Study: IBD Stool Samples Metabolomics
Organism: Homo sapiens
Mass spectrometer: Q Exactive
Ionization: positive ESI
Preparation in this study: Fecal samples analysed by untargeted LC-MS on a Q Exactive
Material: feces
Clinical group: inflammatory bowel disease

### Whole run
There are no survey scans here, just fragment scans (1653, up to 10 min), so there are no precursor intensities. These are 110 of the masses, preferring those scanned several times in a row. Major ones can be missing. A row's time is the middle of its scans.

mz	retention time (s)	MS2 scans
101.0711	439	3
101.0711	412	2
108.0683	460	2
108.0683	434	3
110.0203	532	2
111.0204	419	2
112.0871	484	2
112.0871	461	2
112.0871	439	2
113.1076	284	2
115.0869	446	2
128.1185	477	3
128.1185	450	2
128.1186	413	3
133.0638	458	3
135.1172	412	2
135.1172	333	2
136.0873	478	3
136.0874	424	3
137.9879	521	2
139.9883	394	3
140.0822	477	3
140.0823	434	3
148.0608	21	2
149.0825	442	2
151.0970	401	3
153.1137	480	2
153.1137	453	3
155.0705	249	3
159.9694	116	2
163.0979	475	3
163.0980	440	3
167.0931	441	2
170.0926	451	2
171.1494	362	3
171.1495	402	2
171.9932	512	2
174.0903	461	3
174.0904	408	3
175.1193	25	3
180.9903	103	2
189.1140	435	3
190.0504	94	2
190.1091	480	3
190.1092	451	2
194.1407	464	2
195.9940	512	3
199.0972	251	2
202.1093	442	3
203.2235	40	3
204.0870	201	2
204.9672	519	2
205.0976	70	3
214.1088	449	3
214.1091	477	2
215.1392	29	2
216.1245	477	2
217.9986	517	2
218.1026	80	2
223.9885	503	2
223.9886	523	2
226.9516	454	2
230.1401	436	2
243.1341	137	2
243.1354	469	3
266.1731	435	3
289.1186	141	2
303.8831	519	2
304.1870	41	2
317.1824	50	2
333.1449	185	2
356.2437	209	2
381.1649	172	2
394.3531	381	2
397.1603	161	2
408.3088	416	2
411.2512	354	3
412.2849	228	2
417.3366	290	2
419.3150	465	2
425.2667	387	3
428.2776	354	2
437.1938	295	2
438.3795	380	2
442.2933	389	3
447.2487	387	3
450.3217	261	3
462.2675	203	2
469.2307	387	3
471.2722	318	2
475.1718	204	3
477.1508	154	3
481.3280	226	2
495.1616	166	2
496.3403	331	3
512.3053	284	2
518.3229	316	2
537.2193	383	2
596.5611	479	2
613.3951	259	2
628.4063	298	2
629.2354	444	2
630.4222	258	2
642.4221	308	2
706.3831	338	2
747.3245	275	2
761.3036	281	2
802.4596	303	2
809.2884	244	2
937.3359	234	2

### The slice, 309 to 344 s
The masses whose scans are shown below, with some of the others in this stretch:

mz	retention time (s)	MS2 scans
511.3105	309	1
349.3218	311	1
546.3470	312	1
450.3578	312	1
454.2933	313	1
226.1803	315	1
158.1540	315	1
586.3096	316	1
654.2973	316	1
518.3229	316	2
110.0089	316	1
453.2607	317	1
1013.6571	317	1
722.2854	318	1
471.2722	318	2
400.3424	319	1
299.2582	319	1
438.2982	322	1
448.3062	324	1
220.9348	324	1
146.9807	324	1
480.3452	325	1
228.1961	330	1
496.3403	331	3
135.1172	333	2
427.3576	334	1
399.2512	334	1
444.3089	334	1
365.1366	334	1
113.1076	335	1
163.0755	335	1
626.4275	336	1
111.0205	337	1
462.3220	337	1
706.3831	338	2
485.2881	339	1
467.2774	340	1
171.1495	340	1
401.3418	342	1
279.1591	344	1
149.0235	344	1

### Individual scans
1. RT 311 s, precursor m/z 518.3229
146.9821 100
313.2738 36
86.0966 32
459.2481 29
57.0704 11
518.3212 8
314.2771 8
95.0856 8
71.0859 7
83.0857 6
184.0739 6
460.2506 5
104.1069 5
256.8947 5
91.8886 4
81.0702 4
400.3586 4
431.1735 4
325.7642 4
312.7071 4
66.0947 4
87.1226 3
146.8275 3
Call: Tentatively the lipid LPC 16:0 (C24H50NO7P, [M+Na]+).
Peaks:
  57.0704 = C4H9+
  71.0859 = C5H11+
  81.0702 = C6H9+
  83.0857 = C6H11+
  86.0966 = C5H12N+
  95.0856 = C7H11+
  104.1069 = C5H14NO+
  146.9821 = C2H5NaO4P+
  313.2738 = C19H37O3+
  459.2481 = C21H41NaO7P+ (loss of C3H9N)
  518.3212 = C24H50NNaO7P+ (precursor)

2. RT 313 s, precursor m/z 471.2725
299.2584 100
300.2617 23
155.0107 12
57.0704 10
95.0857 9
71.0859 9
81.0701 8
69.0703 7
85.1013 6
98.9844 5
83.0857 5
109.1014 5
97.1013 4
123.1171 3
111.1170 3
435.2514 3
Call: Lipid LPG 15:0 (C21H43O9P, [M+H]+); chains and positions are not fixed.
Peaks:
  57.0704 = C4H9+
  69.0703 = C5H9+
  71.0859 = C5H11+
  81.0701 = C6H9+
  83.0857 = C6H11+
  85.1013 = C6H13+
  95.0857 = C7H11+
  98.9844 = H4O4P+
  109.1014 = C8H13+
  155.0107 = C3H8O5P+
  299.2584 = C18H35O3+

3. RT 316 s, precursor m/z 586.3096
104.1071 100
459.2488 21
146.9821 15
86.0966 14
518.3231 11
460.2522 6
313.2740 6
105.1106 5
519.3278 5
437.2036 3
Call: By mass alone: 104.1071 C5H14NO+, 86.0966 C5H12N+. Possible markers: 104.1071 (choline).

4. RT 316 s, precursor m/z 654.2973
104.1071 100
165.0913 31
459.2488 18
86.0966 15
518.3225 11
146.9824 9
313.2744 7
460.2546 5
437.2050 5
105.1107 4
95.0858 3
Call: By mass alone: 104.1071 C5H14NO+, 86.0966 C5H12N+. Possible markers: 104.1071 (choline), 86.0966 (leucine or isoleucine immonium).

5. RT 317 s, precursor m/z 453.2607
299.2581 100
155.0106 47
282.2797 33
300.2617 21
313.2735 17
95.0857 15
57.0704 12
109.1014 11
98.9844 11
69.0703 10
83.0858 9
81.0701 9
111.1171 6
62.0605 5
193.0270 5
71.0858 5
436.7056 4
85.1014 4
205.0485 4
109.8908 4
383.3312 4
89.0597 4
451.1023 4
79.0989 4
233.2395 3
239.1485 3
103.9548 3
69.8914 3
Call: By mass alone: 111.1171 C8H15+, 109.1014 C8H13+, 95.0857 C7H11+, 83.0858 C6H11+, 81.0701 C6H9+, 69.0703 C5H9+, 62.0605 C2H8NO+, 57.0704 C4H9+.

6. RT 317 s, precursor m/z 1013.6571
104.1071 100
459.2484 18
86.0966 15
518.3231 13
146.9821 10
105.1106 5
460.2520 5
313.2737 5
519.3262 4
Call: Comes out with scan 1, and the two masses fit one molecule, C24H50NO7P, as [M+Na]+ there and [2M+Na]+ here. The ion is then C48H100N2NaO14P2+.
Peaks:
  86.0966 = C5H12N+
  104.1071 = C5H14NO+
  146.9821 = C2H5NaO4P+
  518.3231 = C24H50NNaO7P+

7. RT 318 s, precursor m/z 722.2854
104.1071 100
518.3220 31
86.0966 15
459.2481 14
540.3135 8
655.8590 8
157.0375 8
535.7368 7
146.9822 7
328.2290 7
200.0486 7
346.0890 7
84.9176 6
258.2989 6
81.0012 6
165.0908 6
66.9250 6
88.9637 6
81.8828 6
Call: By mass alone: 104.1071 C5H14NO+, 86.0966 C5H12N+. Possible markers: 104.1071 (choline).

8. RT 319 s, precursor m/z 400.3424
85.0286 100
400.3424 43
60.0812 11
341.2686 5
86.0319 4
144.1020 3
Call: Composition C23H46NO4+; not identified further. Class: Fatty Acyls.
Peaks:
  60.0812 = C3H10N+
  85.0286 = C4H5O2+
  341.2686 = C20H37O4+ (loss of C3H9N)
  400.3424 = C23H46NO4+ (precursor)

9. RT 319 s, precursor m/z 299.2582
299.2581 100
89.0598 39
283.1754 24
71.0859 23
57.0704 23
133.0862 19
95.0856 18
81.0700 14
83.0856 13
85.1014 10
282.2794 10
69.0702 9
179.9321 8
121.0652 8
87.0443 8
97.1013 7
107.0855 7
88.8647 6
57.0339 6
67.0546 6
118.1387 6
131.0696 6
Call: C18H35O3+; most likely C18H34O3 as [M+H]+. No structure assigned.
Possible structures for C18H34O3 [M+H]+ (probability):
  6% FA 18:1+1O, CCCCCCCCC1OC1CCCCCCCC(=O)O
  4% 10-Oxooctadecanoic acid, CCCCCCCCC(=O)CCCCCCCCC(=O)O
  90% not listed
Peaks:
  57.0339 = C3H5O+
  57.0704 = C4H9+
  67.0546 = C5H7+
  69.0702 = C5H9+
  71.0859 = C5H11+
  81.0700 = C6H9+
  83.0856 = C6H11+
  85.1014 = C6H13+
  87.0443 = C4H7O2+
  95.0856 = C7H11+
  97.1013 = C7H13+
  107.0855 = C8H11+
  121.0652 = C8H9O+
  131.0696 = C6H11O3+
  299.2581 = C18H35O3+ (precursor)

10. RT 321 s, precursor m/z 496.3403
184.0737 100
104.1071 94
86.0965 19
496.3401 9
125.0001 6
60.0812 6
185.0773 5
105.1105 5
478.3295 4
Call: lysophosphatidylcholine; LPC 16:0; C24H50NO7P; [M+H]+.
Peaks:
  60.0812 = C3H10N+
  86.0965 = C5H12N+
  104.1071 = C5H14NO+
  125.0001 = C2H6O4P+
  184.0737 = C5H15NO4P+
  496.3401 = C24H51NO7P+ (precursor)

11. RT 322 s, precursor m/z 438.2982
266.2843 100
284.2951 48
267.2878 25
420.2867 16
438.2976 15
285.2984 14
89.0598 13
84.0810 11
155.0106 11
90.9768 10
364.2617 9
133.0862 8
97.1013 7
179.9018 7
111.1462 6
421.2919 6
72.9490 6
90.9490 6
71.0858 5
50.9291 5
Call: [M+H]+ of C21H44NO6P. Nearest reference: LPE O-16:1; the fit is partial.
Peaks:
  84.0810 = C5H10N+
  97.1013 = C7H13+
  155.0106 = C3H8O5P+
  266.2843 = C18H36N+
  284.2951 = C18H38NO+
  364.2617 = C18H39NO4P+ (loss of C3H6O2)
  438.2976 = C21H45NO6P+ (precursor)

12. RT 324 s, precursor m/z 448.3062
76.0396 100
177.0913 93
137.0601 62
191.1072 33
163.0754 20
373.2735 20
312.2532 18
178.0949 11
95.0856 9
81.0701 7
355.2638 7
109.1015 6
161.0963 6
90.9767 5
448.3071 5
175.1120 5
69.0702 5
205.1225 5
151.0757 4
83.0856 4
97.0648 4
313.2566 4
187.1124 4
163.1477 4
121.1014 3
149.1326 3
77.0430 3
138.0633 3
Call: Composition C26H42NO5+; not identified further.
Peaks:
  69.0702 = C5H9+
  76.0396 = C2H6NO2+
  81.0701 = C6H9+
  83.0856 = C6H11+
  95.0856 = C7H11+
  97.0648 = C6H9O+
  109.1015 = C8H13+
  137.0601 = C8H9O2+
  151.0757 = C9H11O2+
  161.0963 = C11H13O+
  163.0754 = C10H11O2+
  175.1120 = C12H15O+
  177.0913 = C11H13O2+
  191.1072 = C12H15O2+
  205.1225 = C13H17O2+
  312.2532 = C18H34NO3+
  355.2638 = C24H35O2+ (loss of C2H7NO3)
  373.2735 = C24H37O3+ (loss of C2H5NO2)
  448.3071 = C26H42NO5+ (precursor)

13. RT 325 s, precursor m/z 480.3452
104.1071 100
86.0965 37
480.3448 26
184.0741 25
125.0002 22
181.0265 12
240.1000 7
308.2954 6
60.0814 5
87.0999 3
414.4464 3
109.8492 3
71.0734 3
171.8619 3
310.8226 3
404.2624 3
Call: Composition C24H51NO6P+; not identified further.
Peaks:
  60.0814 = C3H10N+
  86.0965 = C5H12N+
  104.1071 = C5H14NO+
  125.0002 = C2H6O4P+
  181.0265 = C5H10O5P+
  184.0741 = C5H15NO4P+
  240.1000 = C8H19NO5P+
  308.2954 = C20H38NO+
  480.3448 = C24H51NO6P+ (precursor)

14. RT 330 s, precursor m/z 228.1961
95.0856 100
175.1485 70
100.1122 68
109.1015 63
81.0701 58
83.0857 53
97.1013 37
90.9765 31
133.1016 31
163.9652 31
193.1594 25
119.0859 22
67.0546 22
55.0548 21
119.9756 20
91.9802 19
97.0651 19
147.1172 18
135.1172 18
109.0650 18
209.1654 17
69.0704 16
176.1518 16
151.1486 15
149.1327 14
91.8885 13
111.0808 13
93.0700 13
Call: Composition C13H26NO2+; not identified further.
Peaks:
  55.0548 = C4H7+
  67.0546 = C5H7+
  69.0704 = C5H9+
  81.0701 = C6H9+
  83.0857 = C6H11+
  93.0700 = C7H9+
  95.0856 = C7H11+
  97.0651 = C6H9O+
  97.1013 = C7H13+
  100.1122 = C6H14N+
  109.0650 = C7H9O+
  109.1015 = C8H13+
  111.0808 = C7H11O+
  119.0859 = C9H11+
  133.1016 = C10H13+
  135.1172 = C10H15+
  147.1172 = C11H15+
  149.1327 = C11H17+
  151.1486 = C11H19+ (loss of C2H7NO2)
  175.1485 = C13H19+ (loss of 2 H2O + NH3)
  193.1594 = C13H21O+ (loss of H2O + NH3)

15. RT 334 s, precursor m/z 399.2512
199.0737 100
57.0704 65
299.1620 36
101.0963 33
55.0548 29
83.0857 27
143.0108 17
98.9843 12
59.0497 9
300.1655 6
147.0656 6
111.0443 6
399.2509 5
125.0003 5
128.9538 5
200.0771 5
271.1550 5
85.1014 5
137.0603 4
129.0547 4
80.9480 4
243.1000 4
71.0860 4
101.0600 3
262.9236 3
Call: [M+H]+ of C18H39O7P: Tri(butoxyethyl)phosphate, CCCCOCCOP(=O)(OCCOCCCC)OCCOCCCC. Class: Organic phosphoric acids and derivatives.
Possible structures for C18H39O7P [M+H]+ (probability):
  95% Tri(butoxyethyl)phosphate, CCCCOCCOP(=O)(OCCOCCCC)OCCOCCCC
  5% not listed
Peaks:
  55.0548 = C4H7+
  57.0704 = C4H9+ (*CCCC)
  59.0497 = C3H7O+
  83.0857 = C6H11+
  85.1014 = C6H13+
  98.9843 = H4O4P+
  101.0963 = C6H13O+ (*CCOCCCC)
  111.0443 = C6H7O2+
  125.0003 = C2H6O4P+
  129.0547 = C6H9O3+
  137.0603 = C8H9O2+
  143.0108 = C2H8O5P+
  147.0656 = C6H11O4+
  199.0737 = C6H16O5P+
  299.1620 = C12H28O6P+ (*OP(=O)(OCCOCCCC)OCCOCCCC)
  399.2509 = C18H40O7P+ (precursor)

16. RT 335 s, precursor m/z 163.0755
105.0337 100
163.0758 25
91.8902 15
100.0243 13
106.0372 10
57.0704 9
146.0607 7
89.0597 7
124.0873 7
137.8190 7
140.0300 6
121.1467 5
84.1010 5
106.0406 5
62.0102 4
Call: Composition C10H11O2+; not identified further.
Possible structures for C10H10O2 [M+H]+ (probability):
  41% Benzoylacetone, CC(=O)CC(=O)c1ccccc1
  10% Allyl benzoate, C=CCOC(=O)c1ccccc1
  49% not listed
Peaks:
  105.0337 = C7H5O+ (loss of C3H6O)
  163.0758 = C10H11O2+ (precursor)

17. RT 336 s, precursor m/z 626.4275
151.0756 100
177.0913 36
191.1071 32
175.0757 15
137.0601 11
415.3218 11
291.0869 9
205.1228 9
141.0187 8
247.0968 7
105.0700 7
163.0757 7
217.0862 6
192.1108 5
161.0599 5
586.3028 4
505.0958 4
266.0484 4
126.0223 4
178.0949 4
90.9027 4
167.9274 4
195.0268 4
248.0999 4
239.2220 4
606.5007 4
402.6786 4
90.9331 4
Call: C34H60NO9+; most likely C34H56O9 as [M+NH4]+. No structure assigned.
Peaks:
  105.0700 = C8H9+
  137.0601 = C8H9O2+
  141.0187 = C6H5O4+
  151.0756 = C9H11O2+
  161.0599 = C10H9O2+
  163.0757 = C10H11O2+
  175.0757 = C11H11O2+
  177.0913 = C11H13O2+
  191.1071 = C12H15O2+
  205.1228 = C13H17O2+
  217.0862 = C13H13O3+
  247.0968 = C14H15O4+
  291.0869 = C15H15O6+
  415.3218 = C27H43O3+

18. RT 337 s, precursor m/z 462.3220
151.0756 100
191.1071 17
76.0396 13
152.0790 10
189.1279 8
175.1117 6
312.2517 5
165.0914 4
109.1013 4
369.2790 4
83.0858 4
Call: C27H44NO5+; most likely C27H43NO5 as [M+H]+. No structure assigned.
Possible structures for C27H43NO5 [M+H]+ (probability):
  20% Cc1c(O)cc2c(c1C)OC(C)(CCCC(C)CCCC(C)CCC(=O)NCC(=O)O)CC2 (in silico)
  80% not listed
Peaks:
  76.0396 = C2H6NO2+
  151.0756 = C9H11O2+
  175.1117 = C12H15O+
  189.1279 = C13H17O+
  191.1071 = C12H15O2+

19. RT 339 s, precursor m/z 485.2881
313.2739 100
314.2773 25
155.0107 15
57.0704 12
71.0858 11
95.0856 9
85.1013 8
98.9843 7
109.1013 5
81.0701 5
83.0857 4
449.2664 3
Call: Tentative: LPG 16:0 (C22H45O9P, [M+H]+).
Peaks:
  109.1013 = C8H13+
  155.0107 = C3H8O5P+
  313.2739 = C19H37O3+
  449.2664 = C22H42O7P+ (loss of 2 H2O)

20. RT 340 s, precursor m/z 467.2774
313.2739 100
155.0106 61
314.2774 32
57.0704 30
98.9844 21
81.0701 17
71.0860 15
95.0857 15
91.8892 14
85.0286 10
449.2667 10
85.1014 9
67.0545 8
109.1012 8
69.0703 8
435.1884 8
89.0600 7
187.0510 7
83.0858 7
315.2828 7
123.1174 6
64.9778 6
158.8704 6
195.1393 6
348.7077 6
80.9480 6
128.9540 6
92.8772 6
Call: Elutes with scan 19, and together they fit one molecule, C22H45O9P, as [M+H]+ there and [M+H-H2O]+ here. Going by this scan only: Composition C27H40NaO5+; not identified further. This ion alone may not settle the call.
Peaks:
  57.0704 = C4H9+
  67.0545 = C5H7+
  69.0703 = C5H9+
  71.0860 = C5H11+
  81.0701 = C6H9+
  83.0858 = C6H11+
  85.0286 = C4H5O2+
  85.1014 = C6H13+
  95.0857 = C7H11+
  109.1012 = C8H13+
  123.1174 = C9H15+
  313.2739 = C19H37O3+
  449.2667 = C27H38NaO4+ (loss of H2O)

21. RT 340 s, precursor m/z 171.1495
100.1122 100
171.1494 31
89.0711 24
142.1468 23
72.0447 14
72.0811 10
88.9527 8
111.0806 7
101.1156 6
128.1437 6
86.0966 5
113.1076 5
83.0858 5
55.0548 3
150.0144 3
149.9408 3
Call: C9H19N2O+; most likely C9H18N2O as [M+H]+. No structure assigned.
Possible structures for C9H18N2O [M+H]+ (probability):
  4% 3-amino-N-cyclohexylpropanamide, NCCC(=O)NC1CCCCC1
  4% 1-Cyclohexyl-3-ethylurea, CCNC(=O)NC1CCCCC1
  3% 2-amino-N-cyclohexylpropanamide, CC(N)C(=O)NC1CCCCC1
  89% not listed
Peaks:
  72.0447 = C3H6NO+ (loss of C6H13N)
  72.0811 = C4H10N+ (loss of C5H9NO)
  83.0858 = C6H11+ (loss of C3H8N2O)
  86.0966 = C5H12N+ (loss of C4H7NO)
  89.0711 = C3H9N2O+ (loss of C6H10)
  100.1122 = C6H14N+ (loss of C3H5NO)
  111.0806 = C7H11O+ (loss of C2H8N2)
  113.1076 = C6H13N2+ (loss of C3H6O)
  128.1437 = C8H18N+ (loss of HNCO)
  171.1494 = C9H19N2O+ (precursor)

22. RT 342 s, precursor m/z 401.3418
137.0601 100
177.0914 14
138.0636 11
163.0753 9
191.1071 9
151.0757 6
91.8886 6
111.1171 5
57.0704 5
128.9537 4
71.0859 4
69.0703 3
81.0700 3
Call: Ion formula probably C27H45O2+.
Peaks:
  57.0704 = C4H9+
  111.1171 = C8H15+
  137.0601 = C8H9O2+
  151.0757 = C9H11O2+
  163.0753 = C10H11O2+
  177.0914 = C11H13O2+
  191.1071 = C12H15O2+

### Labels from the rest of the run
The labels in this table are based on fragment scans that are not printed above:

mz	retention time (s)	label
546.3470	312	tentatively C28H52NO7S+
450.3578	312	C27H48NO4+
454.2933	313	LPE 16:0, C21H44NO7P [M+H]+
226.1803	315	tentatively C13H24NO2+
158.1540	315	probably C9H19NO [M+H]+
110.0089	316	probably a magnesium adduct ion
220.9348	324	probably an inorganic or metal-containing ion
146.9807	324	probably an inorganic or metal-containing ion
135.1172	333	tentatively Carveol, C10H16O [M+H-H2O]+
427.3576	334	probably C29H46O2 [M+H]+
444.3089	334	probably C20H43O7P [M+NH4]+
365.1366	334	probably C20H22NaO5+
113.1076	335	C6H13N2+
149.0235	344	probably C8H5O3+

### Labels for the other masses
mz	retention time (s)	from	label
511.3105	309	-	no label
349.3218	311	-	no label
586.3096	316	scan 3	no label
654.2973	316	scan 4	no label
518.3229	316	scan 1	tentatively LPC 16:0, C24H50NO7P [M+Na]+
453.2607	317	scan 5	no label
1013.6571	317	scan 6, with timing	probably [2M+Na]+ of the molecule that gives 518.3229 (tentatively LPC 16:0)
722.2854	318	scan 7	no label
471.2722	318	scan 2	LPG 15:0, C21H43O9P [M+H]+
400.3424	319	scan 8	C23H46NO4+
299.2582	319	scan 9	probably C18H34O3 [M+H]+
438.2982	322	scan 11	tentatively LPE O-16:1 or an isomer, C21H44NO6P [M+H]+
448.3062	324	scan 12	C26H42NO5+
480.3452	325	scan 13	C24H51NO6P+
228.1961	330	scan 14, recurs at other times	C13H26NO2+ (perhaps background, or a peak's tail)
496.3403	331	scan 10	LPC 16:0, C24H50NO7P [M+H]+
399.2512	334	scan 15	Tri(butoxyethyl)phosphate, C18H39O7P [M+H]+, usually a lab contaminant
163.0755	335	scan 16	C10H11O2+
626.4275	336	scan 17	probably C34H56O9 [M+NH4]+
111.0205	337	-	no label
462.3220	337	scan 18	probably C27H43NO5 [M+H]+
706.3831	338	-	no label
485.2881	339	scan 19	tentatively LPG 16:0 or an isomer, C22H45O9P [M+H]+
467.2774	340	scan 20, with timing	probably C27H40NaO5+, though it may just be [M+H-H2O]+ of the molecule that gives 485.2881 (tentatively LPG 16:0 or an isomer)
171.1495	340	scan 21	probably C9H18N2O [M+H]+
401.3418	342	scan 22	tentatively C27H45O2+
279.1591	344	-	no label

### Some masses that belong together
- At 316 s, 2 masses probably come from one molecule, tentatively LPC 16:0 (C24H50NO7P): 518.3229 [M+Na]+ and 1013.6571 [2M+Na]+.